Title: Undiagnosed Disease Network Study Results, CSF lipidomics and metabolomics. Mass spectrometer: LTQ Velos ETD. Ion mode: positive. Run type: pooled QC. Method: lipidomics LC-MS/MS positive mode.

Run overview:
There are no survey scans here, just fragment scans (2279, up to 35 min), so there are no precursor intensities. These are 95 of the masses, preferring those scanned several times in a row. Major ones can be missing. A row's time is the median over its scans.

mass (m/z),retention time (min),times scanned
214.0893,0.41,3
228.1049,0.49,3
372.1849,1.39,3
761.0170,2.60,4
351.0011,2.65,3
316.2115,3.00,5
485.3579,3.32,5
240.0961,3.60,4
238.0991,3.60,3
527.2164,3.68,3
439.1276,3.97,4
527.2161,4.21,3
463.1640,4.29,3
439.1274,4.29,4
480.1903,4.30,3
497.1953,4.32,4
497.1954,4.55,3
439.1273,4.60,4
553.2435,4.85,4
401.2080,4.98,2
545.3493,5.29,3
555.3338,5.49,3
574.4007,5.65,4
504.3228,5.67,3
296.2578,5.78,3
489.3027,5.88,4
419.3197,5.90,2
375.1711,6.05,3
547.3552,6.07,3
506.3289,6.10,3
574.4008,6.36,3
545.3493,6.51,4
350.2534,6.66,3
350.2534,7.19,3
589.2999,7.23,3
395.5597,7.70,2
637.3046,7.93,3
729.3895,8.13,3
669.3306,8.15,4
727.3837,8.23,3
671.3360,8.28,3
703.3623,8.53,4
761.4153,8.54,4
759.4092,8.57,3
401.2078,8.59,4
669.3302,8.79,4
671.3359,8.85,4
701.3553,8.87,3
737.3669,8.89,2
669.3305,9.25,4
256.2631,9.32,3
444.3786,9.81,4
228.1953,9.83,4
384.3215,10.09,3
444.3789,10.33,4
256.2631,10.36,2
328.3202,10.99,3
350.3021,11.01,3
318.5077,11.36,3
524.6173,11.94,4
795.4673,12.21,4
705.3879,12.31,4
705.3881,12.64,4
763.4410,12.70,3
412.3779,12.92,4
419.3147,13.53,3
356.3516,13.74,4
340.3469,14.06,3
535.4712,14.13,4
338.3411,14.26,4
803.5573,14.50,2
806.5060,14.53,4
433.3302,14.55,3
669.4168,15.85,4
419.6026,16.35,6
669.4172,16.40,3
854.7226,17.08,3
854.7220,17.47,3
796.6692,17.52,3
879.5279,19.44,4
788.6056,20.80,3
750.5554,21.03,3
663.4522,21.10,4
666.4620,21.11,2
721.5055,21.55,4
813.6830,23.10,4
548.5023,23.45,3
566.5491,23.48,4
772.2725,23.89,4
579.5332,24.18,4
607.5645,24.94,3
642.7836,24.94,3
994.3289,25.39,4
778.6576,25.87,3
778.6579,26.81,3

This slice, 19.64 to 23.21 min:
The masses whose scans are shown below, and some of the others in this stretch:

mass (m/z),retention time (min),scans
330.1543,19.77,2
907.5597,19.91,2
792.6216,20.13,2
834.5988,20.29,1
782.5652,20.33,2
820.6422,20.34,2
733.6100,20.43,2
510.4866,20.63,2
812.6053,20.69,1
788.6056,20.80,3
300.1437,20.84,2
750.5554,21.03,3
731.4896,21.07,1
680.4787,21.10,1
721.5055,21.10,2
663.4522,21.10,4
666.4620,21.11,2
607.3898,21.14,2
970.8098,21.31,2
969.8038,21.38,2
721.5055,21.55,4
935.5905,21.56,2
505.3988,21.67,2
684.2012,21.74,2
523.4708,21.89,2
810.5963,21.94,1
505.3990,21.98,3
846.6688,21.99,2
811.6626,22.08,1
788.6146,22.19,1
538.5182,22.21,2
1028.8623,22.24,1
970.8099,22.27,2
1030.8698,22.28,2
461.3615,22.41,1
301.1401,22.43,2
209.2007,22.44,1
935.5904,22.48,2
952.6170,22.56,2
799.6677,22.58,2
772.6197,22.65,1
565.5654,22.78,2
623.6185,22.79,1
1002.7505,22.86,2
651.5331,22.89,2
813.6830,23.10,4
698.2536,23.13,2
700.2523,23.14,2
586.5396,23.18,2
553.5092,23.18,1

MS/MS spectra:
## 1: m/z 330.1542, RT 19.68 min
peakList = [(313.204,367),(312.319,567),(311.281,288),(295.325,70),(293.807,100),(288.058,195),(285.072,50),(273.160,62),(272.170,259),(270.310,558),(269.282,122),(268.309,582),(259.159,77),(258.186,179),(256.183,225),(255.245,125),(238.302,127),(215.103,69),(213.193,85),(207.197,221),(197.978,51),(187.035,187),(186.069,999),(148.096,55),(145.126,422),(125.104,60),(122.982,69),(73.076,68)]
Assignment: By mass alone: 148.096 C6H14NO3+, 73.076 C3H9N2+.

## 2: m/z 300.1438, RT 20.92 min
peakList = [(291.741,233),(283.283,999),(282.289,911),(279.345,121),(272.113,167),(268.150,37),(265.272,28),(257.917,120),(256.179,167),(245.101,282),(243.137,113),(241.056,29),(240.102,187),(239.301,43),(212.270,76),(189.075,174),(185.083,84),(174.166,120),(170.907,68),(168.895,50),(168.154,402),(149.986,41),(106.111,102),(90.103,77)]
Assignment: Mass differences fit C2H4 to 272.113. By mass alone: 90.103 C3H12N3+.

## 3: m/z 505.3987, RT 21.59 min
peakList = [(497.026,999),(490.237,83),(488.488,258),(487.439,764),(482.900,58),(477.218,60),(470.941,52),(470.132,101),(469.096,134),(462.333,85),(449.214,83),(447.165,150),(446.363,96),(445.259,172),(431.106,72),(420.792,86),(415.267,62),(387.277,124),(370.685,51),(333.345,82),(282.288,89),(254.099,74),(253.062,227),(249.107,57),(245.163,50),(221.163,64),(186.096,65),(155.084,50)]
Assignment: Ion formula probably C30H53N2O4+. A better scan would help confirm this. Some main peaks are unassigned, so the spectrum may be mixed.

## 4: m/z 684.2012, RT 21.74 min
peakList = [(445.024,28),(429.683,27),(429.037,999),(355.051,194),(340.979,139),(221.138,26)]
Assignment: Likely siloxane background ion. A better scan would help confirm this. Estimated probability 0.93.

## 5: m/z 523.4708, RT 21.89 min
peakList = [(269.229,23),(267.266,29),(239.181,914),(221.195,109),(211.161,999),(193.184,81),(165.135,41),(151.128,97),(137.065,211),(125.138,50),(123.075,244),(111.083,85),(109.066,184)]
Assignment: Ion formula C33H63O4+; adduct and structure open. A better scan would help confirm this.

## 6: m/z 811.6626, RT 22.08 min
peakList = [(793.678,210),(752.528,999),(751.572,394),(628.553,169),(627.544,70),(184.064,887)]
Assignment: Ion formula probably C47H92N2O6P+. A better scan would help confirm this. Some main peaks are unassigned, so the spectrum may be mixed.

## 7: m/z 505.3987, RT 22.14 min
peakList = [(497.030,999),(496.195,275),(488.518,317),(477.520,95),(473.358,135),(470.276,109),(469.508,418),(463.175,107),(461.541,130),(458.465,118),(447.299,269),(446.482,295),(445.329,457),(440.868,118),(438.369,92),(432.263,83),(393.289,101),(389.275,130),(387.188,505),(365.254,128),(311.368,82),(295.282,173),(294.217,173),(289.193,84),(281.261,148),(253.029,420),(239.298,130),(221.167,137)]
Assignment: Ion formula probably C30H53N2O4+. A better scan would help confirm this.

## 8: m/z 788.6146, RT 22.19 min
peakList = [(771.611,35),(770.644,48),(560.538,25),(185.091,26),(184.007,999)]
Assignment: Ion formula probably C44H87NO8P+. Estimated probability 0.54.

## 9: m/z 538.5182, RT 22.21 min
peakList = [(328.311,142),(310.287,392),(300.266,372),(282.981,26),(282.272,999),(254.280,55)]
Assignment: Ion formula C34H68NO3+; adduct and structure open. A better scan would help confirm this. Some main peaks are unassigned, so the spectrum may be mixed.

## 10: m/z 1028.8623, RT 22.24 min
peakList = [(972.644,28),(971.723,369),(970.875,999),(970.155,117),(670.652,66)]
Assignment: Ion formula probably C67H114NO6+.
Peak formulas, by exact mass:
670.652 C45H84NO2+

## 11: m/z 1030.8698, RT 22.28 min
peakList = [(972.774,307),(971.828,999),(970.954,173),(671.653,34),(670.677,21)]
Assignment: Ion formula probably C67H114NO6+. The selected precursor is its M+2 isotope peak. Estimated probability 0.74.

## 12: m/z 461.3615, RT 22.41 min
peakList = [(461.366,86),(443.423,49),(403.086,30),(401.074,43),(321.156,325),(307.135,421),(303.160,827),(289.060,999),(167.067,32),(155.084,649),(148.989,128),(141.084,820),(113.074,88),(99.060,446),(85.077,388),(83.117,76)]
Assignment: Ion formula probably C29H49O4+. A better scan would help confirm this. Some main peaks are unassigned, so the spectrum may be mixed.

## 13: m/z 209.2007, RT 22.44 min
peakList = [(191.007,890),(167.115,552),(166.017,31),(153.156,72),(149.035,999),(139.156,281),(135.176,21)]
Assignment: Ion formula C13H25N2+; adduct and structure open. A better scan would help confirm this. Some main peaks are unassigned, so the spectrum may be mixed.

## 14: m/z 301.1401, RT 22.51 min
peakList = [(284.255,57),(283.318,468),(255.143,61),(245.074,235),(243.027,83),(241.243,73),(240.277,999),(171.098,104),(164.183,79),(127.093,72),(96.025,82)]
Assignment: Ion formula C16H22NaO4+; adduct and structure open. Another ion of the same compound would help confirm this.

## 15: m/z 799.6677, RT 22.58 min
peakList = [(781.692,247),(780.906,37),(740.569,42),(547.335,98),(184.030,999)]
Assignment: Ion formula probably C46H92N2O6P+. A better scan would help confirm this. Estimated probability 0.80.

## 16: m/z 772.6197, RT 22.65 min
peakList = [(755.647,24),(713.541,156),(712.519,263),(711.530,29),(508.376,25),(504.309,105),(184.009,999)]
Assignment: A weak lead: PC O-36:2, C44H86NO7P, [M+H]+. A better scan would help confirm this. Estimated probability 0.69.
Peak formulas, by exact mass:
504.309 C25H47NO7P+

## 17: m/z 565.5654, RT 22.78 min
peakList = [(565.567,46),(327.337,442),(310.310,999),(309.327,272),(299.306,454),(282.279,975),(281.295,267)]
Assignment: Likely N-[2-(hexadecanoylamino)ethyl]octadecanamide, CCCCCCCCCCCCCCCCCC(=O)NCCNC(=O)CCCCCCCCCCCCCCC or a close isomer (C36H72N2O2, [M+H]+). Estimated probability 0.73. Likely class: Fatty Acyls.
Peak formulas, by exact mass:
565.567 C36H73N2O2+ precursor
327.337 C20H43N2O+
310.310 C20H40NO+
309.327 C20H41N2+
299.306 C18H39N2O+
282.279 C18H36NO+
281.295 C18H37N2+

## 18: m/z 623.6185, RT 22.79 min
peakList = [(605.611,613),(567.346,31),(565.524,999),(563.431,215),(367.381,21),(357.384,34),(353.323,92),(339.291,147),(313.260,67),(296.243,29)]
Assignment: Likely inorganic or metal-containing ion. A better scan would help confirm this. Estimated probability 0.78.

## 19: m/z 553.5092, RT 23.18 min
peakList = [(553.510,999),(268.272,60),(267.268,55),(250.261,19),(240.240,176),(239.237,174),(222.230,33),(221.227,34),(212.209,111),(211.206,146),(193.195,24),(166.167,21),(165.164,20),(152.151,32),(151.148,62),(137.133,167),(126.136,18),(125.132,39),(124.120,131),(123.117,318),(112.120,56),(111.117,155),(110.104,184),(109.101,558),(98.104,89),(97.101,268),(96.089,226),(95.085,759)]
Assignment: Ion formula probably C35H67O4+.

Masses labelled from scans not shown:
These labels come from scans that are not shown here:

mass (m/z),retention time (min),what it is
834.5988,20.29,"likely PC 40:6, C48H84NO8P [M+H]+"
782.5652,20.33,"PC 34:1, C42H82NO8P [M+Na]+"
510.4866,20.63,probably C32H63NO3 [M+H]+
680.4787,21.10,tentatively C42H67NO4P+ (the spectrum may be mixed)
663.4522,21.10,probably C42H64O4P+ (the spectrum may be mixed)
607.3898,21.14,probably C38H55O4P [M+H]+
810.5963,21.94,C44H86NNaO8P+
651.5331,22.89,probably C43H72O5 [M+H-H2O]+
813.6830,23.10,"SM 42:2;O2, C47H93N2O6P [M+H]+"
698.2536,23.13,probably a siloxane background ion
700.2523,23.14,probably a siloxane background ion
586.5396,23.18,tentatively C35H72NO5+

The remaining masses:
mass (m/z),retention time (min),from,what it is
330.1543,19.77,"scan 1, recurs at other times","not assigned (perhaps background, or a peak's tail)"
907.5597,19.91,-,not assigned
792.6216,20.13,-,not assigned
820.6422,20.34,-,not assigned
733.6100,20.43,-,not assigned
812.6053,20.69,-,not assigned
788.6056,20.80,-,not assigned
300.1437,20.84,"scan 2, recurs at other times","not assigned (perhaps background, or a peak's tail)"
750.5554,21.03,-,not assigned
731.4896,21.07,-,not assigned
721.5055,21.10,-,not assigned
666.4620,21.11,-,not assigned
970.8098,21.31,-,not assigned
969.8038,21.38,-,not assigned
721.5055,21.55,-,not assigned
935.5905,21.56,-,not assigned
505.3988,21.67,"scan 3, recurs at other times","tentatively C30H53N2O4+ (the spectrum may be mixed) (perhaps background, or a peak's tail)"
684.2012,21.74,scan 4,probably a siloxane background ion
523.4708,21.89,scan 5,probably C33H63O4+
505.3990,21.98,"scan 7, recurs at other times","tentatively C30H53N2O4+ (perhaps background, or a peak's tail)"
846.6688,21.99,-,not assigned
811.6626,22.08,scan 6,tentatively C47H92N2O6P+ (the spectrum may be mixed)
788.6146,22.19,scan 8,tentatively C44H87NO8P+
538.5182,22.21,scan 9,probably C34H68NO3+ (the spectrum may be mixed)
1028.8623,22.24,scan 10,tentatively C67H114NO6+
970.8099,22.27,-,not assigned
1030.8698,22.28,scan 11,perhaps an isotope peak of C67H114NO6+
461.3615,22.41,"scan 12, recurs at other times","tentatively C29H49O4+ (the spectrum may be mixed) (perhaps background, or a peak's tail)"
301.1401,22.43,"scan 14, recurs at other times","probably C16H22NaO4+ (perhaps background, or a peak's tail)"
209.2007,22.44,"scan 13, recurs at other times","probably C13H25N2+ (the spectrum may be mixed) (perhaps background, or a peak's tail)"
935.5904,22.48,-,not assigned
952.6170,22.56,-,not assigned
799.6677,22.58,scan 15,tentatively C46H92N2O6P+
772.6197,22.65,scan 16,"tentatively PC O-36:2, C44H86NO7P [M+H]+"
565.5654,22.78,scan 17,"likely N-[2-(hexadecanoylamino)ethyl]octadecanamide or an isomer, C36H72N2O2 [M+H]+, usually a lab contaminant"
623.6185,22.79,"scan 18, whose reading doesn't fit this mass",not assigned
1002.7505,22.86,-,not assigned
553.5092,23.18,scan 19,perhaps an isotope peak of C35H67O4+